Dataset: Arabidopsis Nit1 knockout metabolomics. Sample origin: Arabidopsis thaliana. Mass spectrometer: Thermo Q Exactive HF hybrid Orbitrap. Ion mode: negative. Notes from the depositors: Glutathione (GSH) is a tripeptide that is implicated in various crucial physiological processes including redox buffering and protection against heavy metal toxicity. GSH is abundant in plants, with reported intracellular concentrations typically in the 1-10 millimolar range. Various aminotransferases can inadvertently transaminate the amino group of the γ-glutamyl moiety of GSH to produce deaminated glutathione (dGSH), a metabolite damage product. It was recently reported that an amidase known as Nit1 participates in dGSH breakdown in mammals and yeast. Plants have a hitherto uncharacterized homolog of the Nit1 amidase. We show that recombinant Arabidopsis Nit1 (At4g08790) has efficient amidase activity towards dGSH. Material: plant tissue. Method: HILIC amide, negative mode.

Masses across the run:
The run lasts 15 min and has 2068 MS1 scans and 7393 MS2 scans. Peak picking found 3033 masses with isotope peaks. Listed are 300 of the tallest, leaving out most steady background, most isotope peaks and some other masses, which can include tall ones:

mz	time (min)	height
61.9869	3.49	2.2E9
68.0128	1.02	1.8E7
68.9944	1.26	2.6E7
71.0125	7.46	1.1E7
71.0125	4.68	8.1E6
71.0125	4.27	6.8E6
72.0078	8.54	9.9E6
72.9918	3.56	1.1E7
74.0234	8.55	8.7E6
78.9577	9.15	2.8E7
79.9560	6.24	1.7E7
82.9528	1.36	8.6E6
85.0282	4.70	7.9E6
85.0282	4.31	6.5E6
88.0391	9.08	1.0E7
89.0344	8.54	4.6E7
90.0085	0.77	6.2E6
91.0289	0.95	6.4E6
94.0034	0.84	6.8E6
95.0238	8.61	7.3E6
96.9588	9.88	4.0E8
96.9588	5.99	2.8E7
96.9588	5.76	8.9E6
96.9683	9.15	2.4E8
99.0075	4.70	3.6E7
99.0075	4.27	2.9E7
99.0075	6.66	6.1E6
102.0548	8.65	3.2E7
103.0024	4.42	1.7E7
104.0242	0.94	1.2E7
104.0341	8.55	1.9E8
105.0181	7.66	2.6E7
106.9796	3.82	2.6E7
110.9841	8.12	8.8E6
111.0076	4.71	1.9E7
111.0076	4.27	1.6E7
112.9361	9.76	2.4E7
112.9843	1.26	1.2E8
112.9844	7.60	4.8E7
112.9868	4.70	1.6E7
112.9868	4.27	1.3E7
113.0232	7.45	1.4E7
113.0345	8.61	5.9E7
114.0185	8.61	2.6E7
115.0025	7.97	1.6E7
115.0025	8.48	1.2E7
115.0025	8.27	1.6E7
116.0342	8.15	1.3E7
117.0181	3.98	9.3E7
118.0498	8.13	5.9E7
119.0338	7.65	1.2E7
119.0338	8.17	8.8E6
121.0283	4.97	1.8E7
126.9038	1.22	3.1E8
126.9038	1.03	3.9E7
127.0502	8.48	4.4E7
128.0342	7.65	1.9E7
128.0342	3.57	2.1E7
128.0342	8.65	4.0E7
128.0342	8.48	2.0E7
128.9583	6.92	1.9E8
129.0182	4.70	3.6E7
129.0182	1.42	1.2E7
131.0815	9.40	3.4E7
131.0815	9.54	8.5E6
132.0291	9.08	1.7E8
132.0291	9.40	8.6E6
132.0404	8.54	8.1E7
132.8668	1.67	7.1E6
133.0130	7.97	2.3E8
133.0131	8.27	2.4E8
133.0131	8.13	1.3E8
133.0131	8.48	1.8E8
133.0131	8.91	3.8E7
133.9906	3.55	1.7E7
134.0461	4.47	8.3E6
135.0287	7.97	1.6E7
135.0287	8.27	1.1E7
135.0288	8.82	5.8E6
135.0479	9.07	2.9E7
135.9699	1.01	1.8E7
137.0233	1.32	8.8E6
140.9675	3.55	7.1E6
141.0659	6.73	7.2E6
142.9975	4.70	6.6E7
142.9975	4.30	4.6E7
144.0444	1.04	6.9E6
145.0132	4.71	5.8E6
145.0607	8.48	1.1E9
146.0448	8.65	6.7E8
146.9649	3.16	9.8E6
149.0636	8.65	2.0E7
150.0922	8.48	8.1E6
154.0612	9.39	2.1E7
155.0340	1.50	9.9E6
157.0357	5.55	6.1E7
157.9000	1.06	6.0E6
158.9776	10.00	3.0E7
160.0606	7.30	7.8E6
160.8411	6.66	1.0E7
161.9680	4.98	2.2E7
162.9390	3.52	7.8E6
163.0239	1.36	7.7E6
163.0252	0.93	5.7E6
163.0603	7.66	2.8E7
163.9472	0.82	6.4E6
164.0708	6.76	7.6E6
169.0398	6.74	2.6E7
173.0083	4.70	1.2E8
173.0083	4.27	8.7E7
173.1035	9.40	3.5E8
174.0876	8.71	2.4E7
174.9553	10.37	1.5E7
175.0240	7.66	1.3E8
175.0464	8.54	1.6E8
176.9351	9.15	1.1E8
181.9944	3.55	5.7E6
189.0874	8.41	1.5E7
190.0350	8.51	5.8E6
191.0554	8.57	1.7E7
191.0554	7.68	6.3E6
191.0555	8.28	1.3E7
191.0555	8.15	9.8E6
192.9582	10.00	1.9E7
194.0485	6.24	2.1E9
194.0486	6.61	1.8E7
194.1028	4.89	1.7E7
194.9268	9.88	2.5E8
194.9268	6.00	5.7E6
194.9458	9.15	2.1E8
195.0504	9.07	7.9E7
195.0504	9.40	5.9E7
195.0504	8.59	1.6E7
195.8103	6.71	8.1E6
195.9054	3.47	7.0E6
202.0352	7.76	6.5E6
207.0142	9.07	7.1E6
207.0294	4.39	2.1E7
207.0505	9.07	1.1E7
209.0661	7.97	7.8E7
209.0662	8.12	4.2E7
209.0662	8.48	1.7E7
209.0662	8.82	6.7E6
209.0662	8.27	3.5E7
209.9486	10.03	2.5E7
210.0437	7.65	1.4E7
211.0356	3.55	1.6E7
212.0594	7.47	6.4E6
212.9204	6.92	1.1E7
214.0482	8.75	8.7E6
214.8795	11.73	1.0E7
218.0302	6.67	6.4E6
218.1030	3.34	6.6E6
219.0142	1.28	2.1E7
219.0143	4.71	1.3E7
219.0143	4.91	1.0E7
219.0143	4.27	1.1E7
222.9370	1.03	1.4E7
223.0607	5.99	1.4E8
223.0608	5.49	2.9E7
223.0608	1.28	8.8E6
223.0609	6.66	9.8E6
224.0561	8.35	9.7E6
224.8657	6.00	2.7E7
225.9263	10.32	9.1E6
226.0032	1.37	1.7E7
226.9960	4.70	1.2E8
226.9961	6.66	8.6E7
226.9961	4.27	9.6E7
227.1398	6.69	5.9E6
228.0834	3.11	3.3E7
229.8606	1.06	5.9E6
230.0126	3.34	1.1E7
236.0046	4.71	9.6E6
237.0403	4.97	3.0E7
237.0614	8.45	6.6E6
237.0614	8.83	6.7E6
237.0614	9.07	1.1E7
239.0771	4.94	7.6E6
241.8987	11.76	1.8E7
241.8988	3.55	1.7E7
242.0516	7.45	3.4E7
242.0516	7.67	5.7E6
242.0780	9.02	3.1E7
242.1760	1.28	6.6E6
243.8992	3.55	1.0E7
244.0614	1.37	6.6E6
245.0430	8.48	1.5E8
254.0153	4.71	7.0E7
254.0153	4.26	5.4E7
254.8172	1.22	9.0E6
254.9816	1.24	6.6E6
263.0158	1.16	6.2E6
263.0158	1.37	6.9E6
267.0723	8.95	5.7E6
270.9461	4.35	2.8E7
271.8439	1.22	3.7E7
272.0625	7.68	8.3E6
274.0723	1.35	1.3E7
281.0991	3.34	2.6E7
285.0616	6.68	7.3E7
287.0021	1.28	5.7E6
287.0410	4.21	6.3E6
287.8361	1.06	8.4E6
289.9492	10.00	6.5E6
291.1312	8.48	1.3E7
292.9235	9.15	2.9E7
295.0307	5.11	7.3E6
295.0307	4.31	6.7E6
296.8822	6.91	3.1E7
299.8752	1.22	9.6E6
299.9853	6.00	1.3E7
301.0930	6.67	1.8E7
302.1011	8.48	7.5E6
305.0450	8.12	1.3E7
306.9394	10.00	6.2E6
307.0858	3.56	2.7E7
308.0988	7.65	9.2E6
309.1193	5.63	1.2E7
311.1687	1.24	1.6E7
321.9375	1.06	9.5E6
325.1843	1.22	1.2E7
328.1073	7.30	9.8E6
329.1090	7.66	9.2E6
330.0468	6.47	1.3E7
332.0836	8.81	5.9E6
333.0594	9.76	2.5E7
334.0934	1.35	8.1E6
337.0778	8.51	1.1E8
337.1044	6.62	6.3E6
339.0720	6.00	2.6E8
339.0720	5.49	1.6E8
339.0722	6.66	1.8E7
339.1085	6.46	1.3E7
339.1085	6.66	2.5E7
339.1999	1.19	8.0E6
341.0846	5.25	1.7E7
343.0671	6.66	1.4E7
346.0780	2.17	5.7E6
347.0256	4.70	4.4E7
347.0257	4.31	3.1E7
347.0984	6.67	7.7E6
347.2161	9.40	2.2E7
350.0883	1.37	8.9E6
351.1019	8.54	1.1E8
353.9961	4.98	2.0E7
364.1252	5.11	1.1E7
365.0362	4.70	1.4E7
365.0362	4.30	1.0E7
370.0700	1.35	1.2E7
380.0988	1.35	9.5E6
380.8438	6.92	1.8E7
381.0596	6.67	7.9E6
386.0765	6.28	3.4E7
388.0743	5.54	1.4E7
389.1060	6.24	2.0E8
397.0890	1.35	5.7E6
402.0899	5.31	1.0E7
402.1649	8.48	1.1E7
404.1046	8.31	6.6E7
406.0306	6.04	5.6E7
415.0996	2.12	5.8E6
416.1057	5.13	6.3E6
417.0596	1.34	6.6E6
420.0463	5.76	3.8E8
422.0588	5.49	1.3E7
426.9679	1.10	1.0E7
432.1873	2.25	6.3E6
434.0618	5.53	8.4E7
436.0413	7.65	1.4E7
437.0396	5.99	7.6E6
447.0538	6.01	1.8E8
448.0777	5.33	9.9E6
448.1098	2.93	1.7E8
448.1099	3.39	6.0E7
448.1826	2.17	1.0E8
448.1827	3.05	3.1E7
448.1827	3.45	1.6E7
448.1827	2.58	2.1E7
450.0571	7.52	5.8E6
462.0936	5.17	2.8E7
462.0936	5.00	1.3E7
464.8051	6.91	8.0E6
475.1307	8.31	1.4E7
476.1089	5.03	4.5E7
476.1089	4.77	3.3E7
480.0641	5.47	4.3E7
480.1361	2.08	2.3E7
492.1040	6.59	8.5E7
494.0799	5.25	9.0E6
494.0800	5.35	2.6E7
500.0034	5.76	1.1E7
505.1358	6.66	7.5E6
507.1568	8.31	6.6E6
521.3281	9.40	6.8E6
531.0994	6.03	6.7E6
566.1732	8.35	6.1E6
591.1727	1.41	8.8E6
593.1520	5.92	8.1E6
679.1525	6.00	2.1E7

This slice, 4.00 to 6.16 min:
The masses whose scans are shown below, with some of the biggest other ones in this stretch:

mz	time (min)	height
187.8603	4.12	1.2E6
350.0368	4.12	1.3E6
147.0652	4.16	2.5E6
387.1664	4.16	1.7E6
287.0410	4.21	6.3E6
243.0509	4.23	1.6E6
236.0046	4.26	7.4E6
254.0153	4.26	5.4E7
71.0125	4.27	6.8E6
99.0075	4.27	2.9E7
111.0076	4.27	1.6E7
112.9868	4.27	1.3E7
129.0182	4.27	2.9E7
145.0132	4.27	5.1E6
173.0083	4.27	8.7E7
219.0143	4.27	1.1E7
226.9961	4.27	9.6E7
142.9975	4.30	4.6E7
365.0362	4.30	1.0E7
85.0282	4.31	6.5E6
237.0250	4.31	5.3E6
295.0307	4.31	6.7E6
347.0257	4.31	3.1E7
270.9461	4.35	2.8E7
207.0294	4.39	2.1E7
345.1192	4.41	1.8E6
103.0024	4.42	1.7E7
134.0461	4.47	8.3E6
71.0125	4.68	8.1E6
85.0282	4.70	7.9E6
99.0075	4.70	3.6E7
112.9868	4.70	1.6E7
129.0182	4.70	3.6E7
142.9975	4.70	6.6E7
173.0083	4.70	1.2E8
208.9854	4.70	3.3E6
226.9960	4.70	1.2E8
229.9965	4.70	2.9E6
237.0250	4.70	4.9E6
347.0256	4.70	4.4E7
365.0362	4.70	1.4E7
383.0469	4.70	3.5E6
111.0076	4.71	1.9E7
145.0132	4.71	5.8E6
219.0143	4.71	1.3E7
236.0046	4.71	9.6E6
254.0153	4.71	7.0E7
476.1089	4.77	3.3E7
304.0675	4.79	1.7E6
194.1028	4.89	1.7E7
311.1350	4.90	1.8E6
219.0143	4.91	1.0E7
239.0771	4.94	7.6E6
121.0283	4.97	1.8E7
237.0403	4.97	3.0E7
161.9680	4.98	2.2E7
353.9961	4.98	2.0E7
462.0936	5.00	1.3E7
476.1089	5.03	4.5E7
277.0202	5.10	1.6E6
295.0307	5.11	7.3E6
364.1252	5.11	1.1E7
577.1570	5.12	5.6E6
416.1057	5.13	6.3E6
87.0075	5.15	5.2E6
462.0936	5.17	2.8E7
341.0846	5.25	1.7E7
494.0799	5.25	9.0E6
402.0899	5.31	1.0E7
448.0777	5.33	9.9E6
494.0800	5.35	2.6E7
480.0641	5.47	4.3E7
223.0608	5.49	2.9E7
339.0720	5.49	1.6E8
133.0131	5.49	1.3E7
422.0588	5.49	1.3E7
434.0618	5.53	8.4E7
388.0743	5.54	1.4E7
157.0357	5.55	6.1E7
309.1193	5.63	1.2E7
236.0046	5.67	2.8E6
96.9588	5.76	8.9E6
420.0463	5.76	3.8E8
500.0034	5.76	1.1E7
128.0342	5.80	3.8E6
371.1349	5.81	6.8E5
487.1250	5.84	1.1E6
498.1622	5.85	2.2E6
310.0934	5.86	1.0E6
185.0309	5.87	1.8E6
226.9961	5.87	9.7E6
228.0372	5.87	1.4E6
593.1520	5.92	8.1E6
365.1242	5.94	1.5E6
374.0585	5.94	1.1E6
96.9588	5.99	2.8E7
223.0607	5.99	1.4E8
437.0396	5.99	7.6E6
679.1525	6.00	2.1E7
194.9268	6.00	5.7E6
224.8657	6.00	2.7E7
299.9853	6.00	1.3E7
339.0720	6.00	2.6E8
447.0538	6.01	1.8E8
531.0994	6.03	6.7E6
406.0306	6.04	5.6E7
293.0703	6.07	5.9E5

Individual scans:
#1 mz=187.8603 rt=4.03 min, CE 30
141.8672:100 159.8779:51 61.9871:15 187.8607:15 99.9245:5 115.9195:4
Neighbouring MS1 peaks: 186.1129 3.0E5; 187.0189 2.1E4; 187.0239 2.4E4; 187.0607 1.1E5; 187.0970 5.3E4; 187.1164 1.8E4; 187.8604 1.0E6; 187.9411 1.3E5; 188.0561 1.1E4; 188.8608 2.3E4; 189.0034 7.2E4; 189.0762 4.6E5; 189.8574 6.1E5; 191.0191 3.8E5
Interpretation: Reads as inorganic or metal-containing ion.

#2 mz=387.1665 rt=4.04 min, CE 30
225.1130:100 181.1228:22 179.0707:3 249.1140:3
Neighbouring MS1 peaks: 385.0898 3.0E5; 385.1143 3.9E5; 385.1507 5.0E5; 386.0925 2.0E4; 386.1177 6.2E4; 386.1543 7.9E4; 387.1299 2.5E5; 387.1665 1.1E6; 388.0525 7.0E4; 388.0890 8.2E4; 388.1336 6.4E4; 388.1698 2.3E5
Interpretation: Ion C18H27O9-, likely [M-H]- of C18H28O9; structure open.

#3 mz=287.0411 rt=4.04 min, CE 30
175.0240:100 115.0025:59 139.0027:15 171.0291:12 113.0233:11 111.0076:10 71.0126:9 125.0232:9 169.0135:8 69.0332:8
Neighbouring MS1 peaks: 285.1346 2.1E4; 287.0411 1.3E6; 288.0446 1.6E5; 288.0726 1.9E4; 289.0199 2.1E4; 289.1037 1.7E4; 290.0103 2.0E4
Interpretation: Ion formula probably C11H11O9-.
Annotated peaks:
  m/z 69.0332 C4H5O-
  m/z 71.0126 C3H3O2-
  m/z 111.0076 C5H3O3-
  m/z 113.0233 C5H5O3-
  m/z 115.0025 C4H3O4-
  m/z 125.0232 C6H5O3-
  m/z 169.0135 C7H5O5-
  m/z 171.0291 C7H7O5-
  m/z 175.0240 C6H7O6-

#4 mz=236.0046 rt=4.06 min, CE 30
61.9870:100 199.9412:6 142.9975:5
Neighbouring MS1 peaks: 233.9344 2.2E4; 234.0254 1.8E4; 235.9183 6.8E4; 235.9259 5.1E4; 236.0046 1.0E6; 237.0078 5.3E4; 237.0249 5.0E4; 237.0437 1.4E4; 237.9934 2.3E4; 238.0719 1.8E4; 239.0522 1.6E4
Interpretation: Candidate ion formulas, none certain: C6H6NO9-, score 0.58; C7H10NO4S2-, score 0.42.

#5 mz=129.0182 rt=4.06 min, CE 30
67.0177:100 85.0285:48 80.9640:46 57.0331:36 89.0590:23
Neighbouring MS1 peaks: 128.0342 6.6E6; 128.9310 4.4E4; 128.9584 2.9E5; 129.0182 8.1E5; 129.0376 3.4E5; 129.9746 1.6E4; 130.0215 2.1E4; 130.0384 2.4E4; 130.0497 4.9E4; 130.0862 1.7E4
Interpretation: Ion formula probably C5H5O4-.
Annotated peaks:
  m/z 57.0331 C3H5O- (loss of C2O3)
  m/z 67.0177 C4H3O- (loss of CH2O3)
  m/z 85.0285 C4H5O2- (loss of CO2)

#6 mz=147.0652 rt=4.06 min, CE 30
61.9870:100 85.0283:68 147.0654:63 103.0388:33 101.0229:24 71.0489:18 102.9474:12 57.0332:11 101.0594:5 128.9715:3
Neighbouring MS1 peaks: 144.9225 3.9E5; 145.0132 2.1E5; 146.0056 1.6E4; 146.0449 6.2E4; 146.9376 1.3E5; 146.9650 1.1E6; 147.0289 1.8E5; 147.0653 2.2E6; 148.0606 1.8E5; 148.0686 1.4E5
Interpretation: Ion formula C6H11O4-; adduct and structure open.
Annotated peaks:
  m/z 57.0332 C3H5O- (loss of C3H6O3)
  m/z 71.0489 C4H7O- (loss of C2H4O3)
  m/z 85.0283 C4H5O2- (loss of C2H6O2)
  m/z 101.0229 C4H5O3- (loss of C2H6O)
  m/z 101.0594 C5H9O2- (loss of CH2O2)
  m/z 103.0388 C4H7O3- (loss of C2H4O)
  m/z 147.0654 C6H11O4- precursor

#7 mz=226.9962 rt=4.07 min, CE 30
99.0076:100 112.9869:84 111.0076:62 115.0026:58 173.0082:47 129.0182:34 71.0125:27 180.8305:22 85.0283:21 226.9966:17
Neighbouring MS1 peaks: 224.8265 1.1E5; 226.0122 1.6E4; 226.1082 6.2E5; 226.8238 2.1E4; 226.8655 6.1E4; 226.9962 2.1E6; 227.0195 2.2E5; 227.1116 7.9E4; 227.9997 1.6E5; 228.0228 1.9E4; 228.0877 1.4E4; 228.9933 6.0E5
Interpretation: Ion C6H8ClO7-, likely [M-H]- of C6H9ClO7; structure open.
Structure candidates, most likely first:
  0.08 O=C1OC(C(O)CO)C2(O)OC12O as [M+Cl]-
  0.07 5-[(1S)-1,2-dihydroxyethyl]-4-hydroperoxyoxolane-2,3-dione, O=C1OC(C(O)CO)C(OO)C1=O as [M+Cl]-
  0.06 5-[(1S)-1,2-dihydroxyethyl]-3,3-dihydroxyoxolane-2,4-dione, O=C1OC(C(O)CO)C(=O)C1(O)O as [M+Cl]-
  0.04 O=C(O)C(O)C(O)C(Cl)C(O)C(=O)O as [M-H]- (in silico)
  0.75 something else
Annotated peaks:
  m/z 71.0125 C3H3O2-
  m/z 85.0283 C4H5O2-
  m/z 99.0076 C4H3O3-
  m/z 111.0076 C5H3O3-
  m/z 112.9869 C4HO4-
  m/z 115.0026 C4H3O4-
  m/z 129.0182 C5H5O4- (loss of CH3ClO3)
  m/z 173.0082 C6H5O6-
  m/z 226.9966 C6H8ClO7- precursor

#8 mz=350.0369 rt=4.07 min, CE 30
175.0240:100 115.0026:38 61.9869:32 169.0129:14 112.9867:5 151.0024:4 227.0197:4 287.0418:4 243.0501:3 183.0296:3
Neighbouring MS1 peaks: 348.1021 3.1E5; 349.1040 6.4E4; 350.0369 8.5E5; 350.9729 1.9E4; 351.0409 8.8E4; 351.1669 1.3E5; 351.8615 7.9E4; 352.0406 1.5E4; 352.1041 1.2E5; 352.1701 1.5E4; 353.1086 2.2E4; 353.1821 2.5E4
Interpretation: Low-mass fragments fit 115.0026 C4H3O4-. Candidate ion formulas, none certain: C12H16NO7S2-, score 0.25; C10H13N3O9P-, score 0.09.

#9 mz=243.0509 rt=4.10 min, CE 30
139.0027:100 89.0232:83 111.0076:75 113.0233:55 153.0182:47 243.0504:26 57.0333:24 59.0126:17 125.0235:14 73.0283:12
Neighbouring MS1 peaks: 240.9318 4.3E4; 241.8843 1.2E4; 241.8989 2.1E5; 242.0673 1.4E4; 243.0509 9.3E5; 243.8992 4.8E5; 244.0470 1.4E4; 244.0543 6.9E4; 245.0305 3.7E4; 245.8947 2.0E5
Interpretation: Ion C10H11O7-, likely [M-H]- of C10H12O7; structure open.
Annotated peaks:
  m/z 57.0333 C3H5O-
  m/z 59.0126 C2H3O2-
  m/z 73.0283 C3H5O2-
  m/z 89.0232 C3H5O3-
  m/z 111.0076 C5H3O3-
  m/z 113.0233 C5H5O3-
  m/z 125.0235 C6H5O3-
  m/z 153.0182 C7H5O4- (loss of C3H6O3)
  m/z 243.0504 C10H11O7- precursor

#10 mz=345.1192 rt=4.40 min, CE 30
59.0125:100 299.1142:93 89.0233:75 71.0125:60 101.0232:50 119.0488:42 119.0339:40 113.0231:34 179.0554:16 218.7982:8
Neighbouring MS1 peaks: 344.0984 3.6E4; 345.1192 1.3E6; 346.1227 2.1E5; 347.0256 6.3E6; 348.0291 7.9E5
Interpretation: Ion formula C15H21O9-; adduct and structure open.
Annotated peaks:
  m/z 59.0125 C2H3O2-
  m/z 71.0125 C3H3O2-
  m/z 89.0233 C3H5O3-
  m/z 101.0232 C4H5O3-
  m/z 113.0231 C5H5O3-
  m/z 119.0339 C4H7O4-
  m/z 119.0488 C8H7O-
  m/z 179.0554 C6H11O6-

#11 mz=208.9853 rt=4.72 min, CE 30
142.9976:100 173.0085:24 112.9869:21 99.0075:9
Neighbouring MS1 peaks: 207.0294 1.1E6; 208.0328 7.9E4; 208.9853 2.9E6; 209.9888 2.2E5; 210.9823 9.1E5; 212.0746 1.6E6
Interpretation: [M+Cl]- of C6H6O6; best candidate, uncertain: Dehydroascorbic acid, O=C1OC(C(O)CO)C(=O)C1=O.
Structure candidates for C6H6O6 [M+Cl]-, most likely first:
  0.53 Dehydroascorbic acid, O=C1OC(C(O)CO)C(=O)C1=O
  0.47 something else
Annotated peaks:
  m/z 99.0075 C4H3O3-
  m/z 112.9869 C4HO4- (loss of C2H5ClO2)
  m/z 142.9976 C5H3O5- (loss of CH3ClO)
  m/z 173.0085 C6H5O6- (loss of HCl)

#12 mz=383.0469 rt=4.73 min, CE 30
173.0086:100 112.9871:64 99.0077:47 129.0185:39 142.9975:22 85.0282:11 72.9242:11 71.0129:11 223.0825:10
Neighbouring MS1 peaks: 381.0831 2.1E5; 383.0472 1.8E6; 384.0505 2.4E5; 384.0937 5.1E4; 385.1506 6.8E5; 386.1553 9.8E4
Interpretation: Ion formula probably C12H15O14-.
Structure candidates for C6H8O7 [2M-H]-, most likely first:
  0.19 5-[(1S)-1,2-dihydroxyethyl]-3,4,5-trihydroxyfuran-2-one, O=C1OC(O)(C(O)CO)C(O)=C1O
  0.15 5-[(1S)-1,2-dihydroxyethyl]-3,3-dihydroxyoxolane-2,4-dione, O=C1OC(C(O)CO)C(=O)C1(O)O
  0.05 1-(hydroxymethyl)ethane-1,1,2-tricarboxylic acid, O=C(O)CC(CO)(C(=O)O)C(=O)O
  0.61 something else
Annotated peaks:
  m/z 71.0129 C3H3O2-
  m/z 85.0282 C4H5O2-
  m/z 99.0077 C4H3O3-
  m/z 112.9871 C4HO4-
  m/z 129.0185 C5H5O4-
  m/z 142.9975 C5H3O5-
  m/z 173.0086 C6H5O6-

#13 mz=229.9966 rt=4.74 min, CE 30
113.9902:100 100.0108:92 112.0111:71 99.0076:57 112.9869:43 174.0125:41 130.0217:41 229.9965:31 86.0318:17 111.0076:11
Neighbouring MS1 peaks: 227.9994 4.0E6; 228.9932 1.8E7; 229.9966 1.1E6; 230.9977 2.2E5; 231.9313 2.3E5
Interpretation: Low-mass fragments fit 111.0076 C5H3O3-, 99.0076 C4H3O3-.

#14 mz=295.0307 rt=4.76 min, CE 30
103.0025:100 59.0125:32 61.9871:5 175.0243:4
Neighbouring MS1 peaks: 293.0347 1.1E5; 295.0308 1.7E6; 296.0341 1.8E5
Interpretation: Ion formula probably C9H11O11-. A better scan would help confirm this.
Annotated peaks:
  m/z 59.0125 C2H3O2-
  m/z 103.0025 C3H3O4-
  m/z 175.0243 C6H7O6-

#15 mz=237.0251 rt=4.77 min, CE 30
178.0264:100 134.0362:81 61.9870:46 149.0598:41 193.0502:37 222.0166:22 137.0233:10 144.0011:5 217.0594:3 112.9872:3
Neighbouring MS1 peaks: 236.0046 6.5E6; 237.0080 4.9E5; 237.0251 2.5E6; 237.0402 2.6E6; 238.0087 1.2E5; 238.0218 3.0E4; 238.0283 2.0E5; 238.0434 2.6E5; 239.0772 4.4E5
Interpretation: Ion formula C7H9O9-; adduct and structure open. Another ion of the same compound would help confirm this. Much of the strong signal is not assigned to this ion. The spectrum may be mixed.

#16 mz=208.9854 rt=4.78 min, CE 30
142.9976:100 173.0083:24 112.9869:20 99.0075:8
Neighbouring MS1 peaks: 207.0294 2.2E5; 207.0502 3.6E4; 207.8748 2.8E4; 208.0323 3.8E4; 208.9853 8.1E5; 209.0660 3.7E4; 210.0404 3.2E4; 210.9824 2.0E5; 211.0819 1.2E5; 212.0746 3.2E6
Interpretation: [M+Cl]- of C6H6O6; best candidate, uncertain: Dehydroascorbic acid, O=C1OC(C(O)CO)C(=O)C1=O.
Structure candidates for C6H6O6 [M+Cl]-, most likely first:
  0.53 Dehydroascorbic acid, O=C1OC(C(O)CO)C(=O)C1=O
  0.47 something else
Annotated peaks:
  m/z 99.0075 C4H3O3-
  m/z 112.9869 C4HO4- (loss of C2H5ClO2)
  m/z 142.9976 C5H3O5- (loss of CH3ClO)
  m/z 173.0083 C6H5O6- (loss of HCl)

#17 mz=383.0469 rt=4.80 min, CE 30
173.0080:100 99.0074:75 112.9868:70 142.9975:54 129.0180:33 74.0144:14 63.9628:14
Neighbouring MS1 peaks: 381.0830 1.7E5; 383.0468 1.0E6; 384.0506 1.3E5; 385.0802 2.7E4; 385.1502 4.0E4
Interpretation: Ion formula probably C12H15O14-.
Structure candidates for C6H8O7 [2M-H]-, most likely first:
  0.19 5-[(1S)-1,2-dihydroxyethyl]-3,4,5-trihydroxyfuran-2-one, O=C1OC(O)(C(O)CO)C(O)=C1O
  0.15 5-[(1S)-1,2-dihydroxyethyl]-3,3-dihydroxyoxolane-2,4-dione, O=C1OC(C(O)CO)C(=O)C1(O)O
  0.05 1-(hydroxymethyl)ethane-1,1,2-tricarboxylic acid, O=C(O)CC(CO)(C(=O)O)C(=O)O
  0.61 something else
Annotated peaks:
  m/z 99.0074 C4H3O3-
  m/z 112.9868 C4HO4-
  m/z 129.0180 C5H5O4-
  m/z 142.9975 C5H3O5-
  m/z 173.0080 C6H5O6-

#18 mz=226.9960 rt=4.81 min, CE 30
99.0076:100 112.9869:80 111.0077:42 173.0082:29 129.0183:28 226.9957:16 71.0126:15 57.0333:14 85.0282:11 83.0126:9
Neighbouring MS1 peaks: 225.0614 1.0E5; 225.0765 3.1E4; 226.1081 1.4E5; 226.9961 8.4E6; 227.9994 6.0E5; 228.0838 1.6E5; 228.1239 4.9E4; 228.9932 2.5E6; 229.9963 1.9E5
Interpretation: Elutes with scan 15, and together they fit one molecule, C6H8O7, as [M+HCOO]- there and [M+Cl]- here. That would make the ion C6H8ClO7-.
Structure candidates, most likely first:
  0.08 O=C1OC(C(O)CO)C2(O)OC12O as [M+Cl]-
  0.07 5-[(1S)-1,2-dihydroxyethyl]-4-hydroperoxyoxolane-2,3-dione, O=C1OC(C(O)CO)C(OO)C1=O as [M+Cl]-
  0.06 5-[(1S)-1,2-dihydroxyethyl]-3,3-dihydroxyoxolane-2,4-dione, O=C1OC(C(O)CO)C(=O)C1(O)O as [M+Cl]-
  0.04 O=C(O)C(O)C(O)C(Cl)C(O)C(=O)O as [M-H]- (in silico)
  0.75 something else
Annotated peaks:
  m/z 57.0333 C3H5O-
  m/z 71.0126 C3H3O2-
  m/z 83.0126 C4H3O2-
  m/z 85.0282 C4H5O2-
  m/z 99.0076 C4H3O3-
  m/z 111.0077 C5H3O3-
  m/z 112.9869 C4HO4-
  m/z 129.0183 C5H5O4- (loss of CH3ClO3)
  m/z 173.0082 C6H5O6-
  m/z 226.9957 C6H8ClO7- precursor

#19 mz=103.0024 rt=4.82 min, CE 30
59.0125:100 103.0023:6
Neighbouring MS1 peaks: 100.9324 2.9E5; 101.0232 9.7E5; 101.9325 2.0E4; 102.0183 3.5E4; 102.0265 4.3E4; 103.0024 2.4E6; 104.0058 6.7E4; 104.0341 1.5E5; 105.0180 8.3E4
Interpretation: Neutral losses: CO2 to 59.0125. Low-mass fragments fit 59.0125 C2H3O2-.

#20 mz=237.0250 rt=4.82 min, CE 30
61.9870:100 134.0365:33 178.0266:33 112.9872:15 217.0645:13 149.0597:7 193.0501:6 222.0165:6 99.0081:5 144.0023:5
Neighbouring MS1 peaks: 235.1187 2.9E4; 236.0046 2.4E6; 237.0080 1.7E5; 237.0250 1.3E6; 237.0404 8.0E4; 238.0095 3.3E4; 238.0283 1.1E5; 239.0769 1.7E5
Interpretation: Reads as inorganic or metal-containing ion. A better scan would help confirm this.

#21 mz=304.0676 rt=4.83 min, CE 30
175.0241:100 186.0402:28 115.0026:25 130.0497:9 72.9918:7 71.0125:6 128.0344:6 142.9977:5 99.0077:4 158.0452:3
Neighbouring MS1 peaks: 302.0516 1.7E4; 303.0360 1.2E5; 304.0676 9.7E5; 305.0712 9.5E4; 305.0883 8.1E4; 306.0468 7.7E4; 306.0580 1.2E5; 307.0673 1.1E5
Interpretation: Ion C11H14NO9-, likely [M-H]- of C11H15NO9; structure open.
Annotated peaks:
  m/z 71.0125 C3H3O2-
  m/z 72.9918 C2HO3-
  m/z 99.0077 C4H3O3-
  m/z 115.0026 C4H3O4-
  m/z 128.0344 C5H6NO3-
  m/z 130.0497 C5H8NO3-
  m/z 142.9977 C5H3O5-
  m/z 175.0241 C6H7O6-
  m/z 186.0402 C7H8NO5-

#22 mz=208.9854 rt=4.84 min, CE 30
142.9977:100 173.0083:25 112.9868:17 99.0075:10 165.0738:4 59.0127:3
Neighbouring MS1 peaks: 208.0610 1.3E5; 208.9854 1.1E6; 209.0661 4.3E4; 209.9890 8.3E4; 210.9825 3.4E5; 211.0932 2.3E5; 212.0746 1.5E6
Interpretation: [M+Cl]- of C6H6O6; best candidate, uncertain: Dehydroascorbic acid, O=C1OC(C(O)CO)C(=O)C1=O.
Structure candidates for C6H6O6 [M+Cl]-, most likely first:
  0.53 Dehydroascorbic acid, O=C1OC(C(O)CO)C(=O)C1=O
  0.47 something else
Annotated peaks:
  m/z 99.0075 C4H3O3-
  m/z 112.9868 C4HO4- (loss of C2H5ClO2)
  m/z 142.9977 C5H3O5- (loss of CH3ClO)
  m/z 173.0083 C6H5O6- (loss of HCl)

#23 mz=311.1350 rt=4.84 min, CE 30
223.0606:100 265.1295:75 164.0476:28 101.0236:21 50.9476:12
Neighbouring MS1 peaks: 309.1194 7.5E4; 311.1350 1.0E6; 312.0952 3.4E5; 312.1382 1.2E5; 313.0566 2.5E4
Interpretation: Ion formula probably C12H23O9-. A better scan would help confirm this.
Annotated peaks:
  m/z 101.0236 C4H5O3-
  m/z 164.0476 C9H8O3-•
  m/z 223.0606 C11H11O5-

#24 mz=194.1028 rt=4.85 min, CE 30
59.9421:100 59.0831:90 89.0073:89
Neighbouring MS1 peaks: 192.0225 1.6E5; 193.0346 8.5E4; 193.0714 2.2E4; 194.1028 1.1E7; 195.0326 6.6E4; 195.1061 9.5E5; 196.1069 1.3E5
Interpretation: Ion formula probably C7H16NO5-.

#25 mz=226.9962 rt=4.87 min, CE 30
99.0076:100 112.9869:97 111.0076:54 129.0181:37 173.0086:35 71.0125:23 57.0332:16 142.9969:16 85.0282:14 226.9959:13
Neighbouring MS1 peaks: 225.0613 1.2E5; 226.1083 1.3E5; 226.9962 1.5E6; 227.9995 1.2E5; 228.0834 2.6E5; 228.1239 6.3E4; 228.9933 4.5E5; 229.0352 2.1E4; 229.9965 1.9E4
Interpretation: Comes out with scan 15, and together they fit one molecule, C6H8O7, as [M+HCOO]- there and [M+Cl]- here. So this ion is probably C6H8ClO7-.
Structure candidates, most likely first:
  0.08 O=C1OC(C(O)CO)C2(O)OC12O as [M+Cl]-
  0.07 5-[(1S)-1,2-dihydroxyethyl]-4-hydroperoxyoxolane-2,3-dione, O=C1OC(C(O)CO)C(OO)C1=O as [M+Cl]-
  0.06 5-[(1S)-1,2-dihydroxyethyl]-3,3-dihydroxyoxolane-2,4-dione, O=C1OC(C(O)CO)C(=O)C1(O)O as [M+Cl]-
  0.04 O=C(O)C(O)C(O)C(Cl)C(O)C(=O)O as [M-H]- (in silico)
  0.75 something else
Annotated peaks:
  m/z 57.0332 C3H5O-
  m/z 71.0125 C3H3O2-
  m/z 85.0282 C4H5O2-
  m/z 99.0076 C4H3O3-
  m/z 111.0076 C5H3O3-
  m/z 112.9869 C4HO4-
  m/z 129.0181 C5H5O4- (loss of CH3ClO3)
  m/z 142.9969 C5H3O5-
  m/z 173.0086 C6H5O6-
  m/z 226.9959 C6H8ClO7- precursor

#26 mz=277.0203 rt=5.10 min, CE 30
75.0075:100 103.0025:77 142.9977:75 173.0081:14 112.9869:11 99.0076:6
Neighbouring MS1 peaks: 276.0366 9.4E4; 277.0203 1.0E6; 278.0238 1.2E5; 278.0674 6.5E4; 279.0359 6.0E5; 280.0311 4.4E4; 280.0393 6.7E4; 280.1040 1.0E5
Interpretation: Ion C9H9O10-, likely [M-H]- of C9H10O10; structure open.
Annotated peaks:
  m/z 75.0075 C2H3O3-
  m/z 99.0076 C4H3O3-
  m/z 103.0025 C3H3O4-
  m/z 112.9869 C4HO4-
  m/z 142.9977 C5H3O5-
  m/z 173.0081 C6H5O6-

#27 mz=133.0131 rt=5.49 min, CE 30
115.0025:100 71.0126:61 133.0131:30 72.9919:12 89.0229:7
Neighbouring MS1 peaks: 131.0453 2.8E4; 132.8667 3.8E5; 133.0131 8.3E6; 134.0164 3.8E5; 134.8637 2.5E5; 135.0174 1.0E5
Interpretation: Putatively Malic acid (C4H6O5, [M-H]-): O=C(O)CC(O)C(=O)O.
Annotated peaks:
  m/z 71.0126 C3H3O2- (loss of CH2O3)
  m/z 72.9919 C2HO3- (loss of C2H4O2)
  m/z 89.0229 C3H5O3- (loss of CO2)
  m/z 115.0025 C4H3O4- (loss of H2O)
  m/z 133.0131 C4H5O5- precursor

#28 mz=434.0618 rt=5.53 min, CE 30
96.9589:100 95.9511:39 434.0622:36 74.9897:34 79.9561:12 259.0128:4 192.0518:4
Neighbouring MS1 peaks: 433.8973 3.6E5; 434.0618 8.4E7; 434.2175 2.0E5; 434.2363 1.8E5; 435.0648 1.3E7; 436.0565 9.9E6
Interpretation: Ion formula C13H24NO9S3-; adduct and structure open.
Annotated peaks:
  m/z 74.9897 C2H3OS-
  m/z 96.9589 HO4S-
  m/z 192.0518 C7H14NOS2-
  m/z 259.0128 C7H15O4S3-
  m/z 434.0622 C13H24NO9S3- precursor

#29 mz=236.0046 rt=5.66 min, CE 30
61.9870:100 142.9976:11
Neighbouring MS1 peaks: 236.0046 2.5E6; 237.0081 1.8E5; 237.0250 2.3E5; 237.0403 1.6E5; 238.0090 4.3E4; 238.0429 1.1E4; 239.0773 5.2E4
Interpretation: Candidate ion formulas, none certain: C6H6NO9-, score 0.70; C7H10NO4S2-, score 0.30.

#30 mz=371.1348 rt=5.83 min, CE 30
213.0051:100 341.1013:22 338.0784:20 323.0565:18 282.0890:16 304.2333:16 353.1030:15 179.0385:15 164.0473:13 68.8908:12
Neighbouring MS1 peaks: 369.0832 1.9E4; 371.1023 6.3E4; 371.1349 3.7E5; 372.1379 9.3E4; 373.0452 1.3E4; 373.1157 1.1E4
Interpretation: Ion formula probably C17H23O9-. A better scan would help confirm this. Much of the strong signal is not assigned to this ion.

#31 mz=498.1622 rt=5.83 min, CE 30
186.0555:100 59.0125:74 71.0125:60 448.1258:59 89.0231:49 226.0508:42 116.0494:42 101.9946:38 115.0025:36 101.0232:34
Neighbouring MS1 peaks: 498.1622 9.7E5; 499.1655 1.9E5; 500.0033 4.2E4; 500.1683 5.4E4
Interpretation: Ion C22H28NO12-, likely [M-H]- of C22H29NO12; structure open.
Structure candidates for C22H29NO12 [M-H]-, most likely first:
  0.14 COn1cc(CC2(O)C(=O)OC(C(CO)OC3OC(CO)C(O)C(O)C3O)C2O)c2ccccc21
  0.04 O=C1OC(C(OC2OC(CO)C(O)C(O)C2O)C(O)CO)C(O)C1(O)Cc1c[nH]c2ccccc12 (in silico)
  0.82 something else
Annotated peaks:
  m/z 59.0125 C2H3O2-
  m/z 71.0125 C3H3O2-
  m/z 89.0231 C3H5O3-
  m/z 101.0232 C4H5O3-
  m/z 115.0025 C4H3O4-
  m/z 116.0494 C8H6N-
  m/z 186.0555 C11H8NO2-

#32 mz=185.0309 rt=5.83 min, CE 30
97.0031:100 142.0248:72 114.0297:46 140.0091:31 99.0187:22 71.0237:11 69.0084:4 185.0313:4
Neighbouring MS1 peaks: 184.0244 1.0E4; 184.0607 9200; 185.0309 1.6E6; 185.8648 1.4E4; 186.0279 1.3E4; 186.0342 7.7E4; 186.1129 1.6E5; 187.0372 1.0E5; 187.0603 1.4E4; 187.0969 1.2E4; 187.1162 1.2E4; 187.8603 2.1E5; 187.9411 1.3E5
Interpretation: Ion formula probably C5H5N4O4-.
Annotated peaks:
  m/z 69.0084 C2HN2O-
  m/z 71.0237 C2H3N2O-
  m/z 97.0031 C3HN2O2- (loss of C2H4N2O2)
  m/z 99.0187 C3H3N2O2- (loss of C2H2N2O2)
  m/z 114.0297 C3H4N3O2- (loss of C2HNO2)
  m/z 140.0091 C4H2N3O3- (loss of CH3NO)
  m/z 142.0248 C4H4N3O3- (loss of HNCO)
  m/z 185.0313 C5H5N4O4- precursor

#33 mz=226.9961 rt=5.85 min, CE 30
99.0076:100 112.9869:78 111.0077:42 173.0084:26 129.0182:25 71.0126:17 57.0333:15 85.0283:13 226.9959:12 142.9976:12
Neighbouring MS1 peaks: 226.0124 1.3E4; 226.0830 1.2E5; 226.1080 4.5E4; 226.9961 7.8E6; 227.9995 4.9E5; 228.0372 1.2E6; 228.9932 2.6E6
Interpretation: Ion C6H8ClO7-, likely [M-H]- of C6H9ClO7; structure open.
Structure candidates, most likely first:
  0.08 O=C1OC(C(O)CO)C2(O)OC12O as [M+Cl]-
  0.07 5-[(1S)-1,2-dihydroxyethyl]-4-hydroperoxyoxolane-2,3-dione, O=C1OC(C(O)CO)C(OO)C1=O as [M+Cl]-
  0.06 5-[(1S)-1,2-dihydroxyethyl]-3,3-dihydroxyoxolane-2,4-dione, O=C1OC(C(O)CO)C(=O)C1(O)O as [M+Cl]-
  0.04 O=C(O)C(O)C(O)C(Cl)C(O)C(=O)O as [M-H]- (in silico)
  0.75 something else
Annotated peaks:
  m/z 57.0333 C3H5O-
  m/z 71.0126 C3H3O2-
  m/z 85.0283 C4H5O2-
  m/z 99.0076 C4H3O3-
  m/z 111.0077 C5H3O3-
  m/z 112.9869 C4HO4-
  m/z 129.0182 C5H5O4- (loss of CH3ClO3)
  m/z 142.9976 C5H3O5-
  m/z 173.0084 C6H5O6-
  m/z 226.9959 C6H8ClO7- precursor

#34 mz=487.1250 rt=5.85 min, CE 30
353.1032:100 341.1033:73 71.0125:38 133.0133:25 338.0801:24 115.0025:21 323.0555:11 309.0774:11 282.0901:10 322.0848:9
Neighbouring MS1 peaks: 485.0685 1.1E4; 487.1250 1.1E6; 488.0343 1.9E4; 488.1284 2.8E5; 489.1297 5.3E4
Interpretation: Ion formula C24H23O11-; adduct and structure open.

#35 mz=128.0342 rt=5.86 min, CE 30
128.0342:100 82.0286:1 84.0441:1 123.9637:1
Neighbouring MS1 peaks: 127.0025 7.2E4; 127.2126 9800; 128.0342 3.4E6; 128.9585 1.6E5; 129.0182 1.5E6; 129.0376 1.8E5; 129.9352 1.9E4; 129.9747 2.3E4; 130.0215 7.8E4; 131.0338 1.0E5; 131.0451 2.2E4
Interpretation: Ion formula probably C5H6NO3-. A better scan would help confirm this.
Annotated peaks:
  m/z 82.0286 C4H4NO- (loss of CH2O2)
  m/z 84.0441 C4H6NO- (loss of CO2)
  m/z 128.0342 C5H6NO3- precursor

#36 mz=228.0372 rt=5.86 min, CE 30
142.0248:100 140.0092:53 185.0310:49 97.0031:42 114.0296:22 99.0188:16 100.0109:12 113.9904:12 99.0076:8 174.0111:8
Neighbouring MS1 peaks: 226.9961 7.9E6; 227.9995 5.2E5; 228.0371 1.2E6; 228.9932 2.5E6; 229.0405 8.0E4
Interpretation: Ion formula probably C6H6N5O5-.
Annotated peaks:
  m/z 97.0031 C3HN2O2-
  m/z 99.0188 C3H3N2O2-
  m/z 114.0296 C3H4N3O2-
  m/z 140.0092 C4H2N3O3- (loss of C2H4N2O2)
  m/z 142.0248 C4H4N3O3- (loss of C2H2N2O2)
  m/z 185.0310 C5H5N4O4- (loss of HNCO)

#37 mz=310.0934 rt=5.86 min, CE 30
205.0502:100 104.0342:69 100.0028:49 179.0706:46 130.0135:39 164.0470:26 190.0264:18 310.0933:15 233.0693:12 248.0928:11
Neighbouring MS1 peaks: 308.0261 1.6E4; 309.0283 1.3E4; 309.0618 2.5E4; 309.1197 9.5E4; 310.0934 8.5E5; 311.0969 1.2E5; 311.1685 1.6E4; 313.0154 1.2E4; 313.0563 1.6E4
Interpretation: Ion formula C14H16NO7-; adduct and structure open. Likely class: Carboxylic acids and derivatives.
Annotated peaks:
  m/z 100.0028 C3H2NO3-
  m/z 104.0342 C3H6NO3-
  m/z 130.0135 C4H4NO4-
  m/z 164.0470 C9H8O3-•
  m/z 179.0706 C10H11O3-
  m/z 190.0264 C10H6O4-•
  m/z 205.0502 C11H9O4-
  m/z 310.0933 C14H16NO7- precursor

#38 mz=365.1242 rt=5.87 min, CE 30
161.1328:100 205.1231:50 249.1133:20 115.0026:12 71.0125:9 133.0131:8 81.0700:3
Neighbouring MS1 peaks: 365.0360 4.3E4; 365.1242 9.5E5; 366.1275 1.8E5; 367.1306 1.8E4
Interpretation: Ion C18H21O8-, likely [M-H]- of C18H22O8; structure open.
Annotated peaks:
  m/z 71.0125 C3H3O2-
  m/z 115.0026 C4H3O4-
  m/z 133.0131 C4H5O5-
  m/z 161.1328 C12H17-

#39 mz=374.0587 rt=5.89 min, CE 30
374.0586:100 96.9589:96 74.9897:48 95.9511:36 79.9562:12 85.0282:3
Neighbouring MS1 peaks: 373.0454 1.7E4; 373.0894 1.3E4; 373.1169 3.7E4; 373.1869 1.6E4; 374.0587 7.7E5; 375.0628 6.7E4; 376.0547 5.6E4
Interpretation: Candidate ion formulas, none certain: C11H20NO9S2-, score 0.70. Assuming C11H20NO9S2-: assigned product ions: 96.9589 HO4S-, 74.9897 C2H3OS-.

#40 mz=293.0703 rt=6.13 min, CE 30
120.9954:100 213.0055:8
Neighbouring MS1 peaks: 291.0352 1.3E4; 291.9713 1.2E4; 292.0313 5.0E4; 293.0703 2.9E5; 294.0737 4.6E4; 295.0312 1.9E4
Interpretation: Candidate ion formulas, none certain: C11H17O7S-, score 0.77. Top candidate: [M-H]- of C11H18O7S. Assuming C11H17O7S-: assigned ions: 213.0055 C5H9O7S-, 120.9954 C3H5O3S-.

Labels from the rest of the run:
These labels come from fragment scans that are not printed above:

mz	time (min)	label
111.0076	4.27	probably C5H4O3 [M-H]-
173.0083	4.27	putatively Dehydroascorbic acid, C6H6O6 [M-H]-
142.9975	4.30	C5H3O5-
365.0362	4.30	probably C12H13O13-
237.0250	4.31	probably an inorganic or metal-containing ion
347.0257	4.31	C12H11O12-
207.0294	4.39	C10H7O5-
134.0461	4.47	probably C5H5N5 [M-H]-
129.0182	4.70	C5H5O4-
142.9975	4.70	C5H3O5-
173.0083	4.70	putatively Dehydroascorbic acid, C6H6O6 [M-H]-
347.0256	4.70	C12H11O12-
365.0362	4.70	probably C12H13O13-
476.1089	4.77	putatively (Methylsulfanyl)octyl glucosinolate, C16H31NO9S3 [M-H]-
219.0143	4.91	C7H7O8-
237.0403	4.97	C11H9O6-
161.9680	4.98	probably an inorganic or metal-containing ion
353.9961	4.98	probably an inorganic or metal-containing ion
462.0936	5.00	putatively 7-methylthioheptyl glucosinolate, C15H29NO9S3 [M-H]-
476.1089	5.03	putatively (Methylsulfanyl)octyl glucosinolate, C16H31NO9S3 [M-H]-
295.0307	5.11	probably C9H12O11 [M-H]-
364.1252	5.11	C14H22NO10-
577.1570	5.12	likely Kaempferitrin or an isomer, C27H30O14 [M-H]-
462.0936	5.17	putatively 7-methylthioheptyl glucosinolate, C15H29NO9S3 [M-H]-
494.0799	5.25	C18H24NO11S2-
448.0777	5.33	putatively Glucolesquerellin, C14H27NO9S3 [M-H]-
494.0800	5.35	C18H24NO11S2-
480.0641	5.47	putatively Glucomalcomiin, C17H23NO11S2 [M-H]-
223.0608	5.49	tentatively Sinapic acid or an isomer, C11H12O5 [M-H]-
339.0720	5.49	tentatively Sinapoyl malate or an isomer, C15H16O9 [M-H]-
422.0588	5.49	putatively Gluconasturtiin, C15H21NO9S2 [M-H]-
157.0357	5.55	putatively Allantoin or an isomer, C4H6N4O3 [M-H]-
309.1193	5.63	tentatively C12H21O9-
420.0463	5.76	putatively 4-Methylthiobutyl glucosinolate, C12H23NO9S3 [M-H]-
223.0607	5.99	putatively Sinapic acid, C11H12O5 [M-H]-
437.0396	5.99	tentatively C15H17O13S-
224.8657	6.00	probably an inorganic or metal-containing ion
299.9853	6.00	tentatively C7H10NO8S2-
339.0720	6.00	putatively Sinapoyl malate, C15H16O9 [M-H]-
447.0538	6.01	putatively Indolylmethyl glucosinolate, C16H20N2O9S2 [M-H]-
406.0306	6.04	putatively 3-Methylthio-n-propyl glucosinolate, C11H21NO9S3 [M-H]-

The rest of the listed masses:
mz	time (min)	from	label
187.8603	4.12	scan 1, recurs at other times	probably an inorganic or metal-containing ion (perhaps background, or a peak's tail)
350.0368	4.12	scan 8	unknown
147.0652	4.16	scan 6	C6H11O4-
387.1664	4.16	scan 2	probably C18H28O9 [M-H]-
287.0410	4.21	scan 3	tentatively C11H11O9-
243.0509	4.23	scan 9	probably C10H12O7 [M-H]-
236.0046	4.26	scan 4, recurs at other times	unknown (perhaps background, or a peak's tail)
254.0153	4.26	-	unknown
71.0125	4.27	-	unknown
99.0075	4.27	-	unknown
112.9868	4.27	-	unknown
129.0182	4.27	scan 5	tentatively C5H5O4-
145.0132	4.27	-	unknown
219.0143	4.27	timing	probably [M+HCOO]- of the molecule that gives 173.0083 (putatively Dehydroascorbic acid)
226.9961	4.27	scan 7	probably C6H9ClO7 [M-H]-
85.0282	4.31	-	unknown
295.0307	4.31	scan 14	tentatively C9H11O11-
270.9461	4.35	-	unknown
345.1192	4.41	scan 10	C15H21O9-
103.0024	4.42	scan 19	unknown
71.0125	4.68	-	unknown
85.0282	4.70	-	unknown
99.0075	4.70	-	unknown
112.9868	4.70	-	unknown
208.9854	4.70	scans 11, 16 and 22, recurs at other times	tentatively Dehydroascorbic acid, C6H6O6 [M+Cl]- (perhaps background, or a peak's tail)
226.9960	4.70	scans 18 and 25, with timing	probably [M+Cl]- of the molecule that gives 237.0250 (C6H8O7)
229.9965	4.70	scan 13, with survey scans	probably an isotope peak of 226.9960
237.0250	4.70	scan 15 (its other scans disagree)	probably C7H9O9- (the spectrum may be mixed), which with 226.9960 and 254.0153 fits [M+HCOO]- of C6H8O7
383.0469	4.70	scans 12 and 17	tentatively C12H15O14-
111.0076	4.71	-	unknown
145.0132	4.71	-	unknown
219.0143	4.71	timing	probably [M+HCOO]- of the molecule that gives 173.0083 (putatively Dehydroascorbic acid)
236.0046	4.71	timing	probably [M+NO3]- of the molecule that gives 173.0083 (putatively Dehydroascorbic acid)
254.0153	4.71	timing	probably [M+NO3]- of the molecule that gives 237.0250 (C6H8O7)
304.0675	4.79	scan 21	probably C11H15NO9 [M-H]-
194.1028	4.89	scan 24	tentatively C7H16NO5-
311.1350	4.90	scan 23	tentatively C12H23O9-
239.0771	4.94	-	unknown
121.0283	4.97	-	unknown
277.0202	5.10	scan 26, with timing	probably [M-H-H2O]- of the molecule that gives 295.0307 (C9H12O11)
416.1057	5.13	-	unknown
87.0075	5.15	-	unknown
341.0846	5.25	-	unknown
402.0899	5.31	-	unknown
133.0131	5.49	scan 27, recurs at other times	putatively Malic acid, C4H6O5 [M-H]- (perhaps background, or a peak's tail)
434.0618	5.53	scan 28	C13H24NO9S3-
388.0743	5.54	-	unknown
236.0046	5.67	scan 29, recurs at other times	unknown (perhaps background, or a peak's tail)
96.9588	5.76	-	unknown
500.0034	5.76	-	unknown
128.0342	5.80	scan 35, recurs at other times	tentatively C5H6NO3- (perhaps background, or a peak's tail)
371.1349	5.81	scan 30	tentatively C17H23O9- (the spectrum may be mixed)
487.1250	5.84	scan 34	probably C24H23O11-
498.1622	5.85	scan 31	probably C22H29NO12 [M-H]-
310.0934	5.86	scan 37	C14H16NO7-
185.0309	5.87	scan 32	tentatively C5H5N4O4-
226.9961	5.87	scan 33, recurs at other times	probably C6H9ClO7 [M-H]- (perhaps background, or a peak's tail)
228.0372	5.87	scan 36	tentatively C6H6N5O5-
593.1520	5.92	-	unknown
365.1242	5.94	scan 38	probably C18H22O8 [M-H]-
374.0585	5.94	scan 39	unknown
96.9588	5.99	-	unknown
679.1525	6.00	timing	probably [2M-H]- of the molecule that gives 339.0720 (putatively Sinapoyl malate)
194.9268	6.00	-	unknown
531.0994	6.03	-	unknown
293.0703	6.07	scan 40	unknown

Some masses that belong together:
- At 4.27 min, 2 masses probably come from one molecule, putatively Dehydroascorbic acid (C6H6O6): 173.0083 [M-H]- and 219.0143 [M+HCOO]-.
- At 4.70 min, 3 masses probably come from one molecule, putatively Dehydroascorbic acid (C6H6O6): 173.0083 [M-H]-, 219.0143 [M+HCOO]- and 236.0046 [M+NO3]-.
- At 4.70 min, 3 masses probably come from one molecule, C6H8O7: 237.0250 [M+HCOO]-, 226.9960 [M+Cl]- and 254.0153 [M+NO3]-.
- At 5.11 min, 2 masses probably come from one molecule, C9H12O11: 295.0307 [M-H]- and 277.0202 [M-H-H2O]-.
- At 6.00 min, 2 masses probably come from one molecule, putatively Sinapoyl malate (C15H16O9): 339.0720 [M-H]- and 679.1525 [2M-H]-.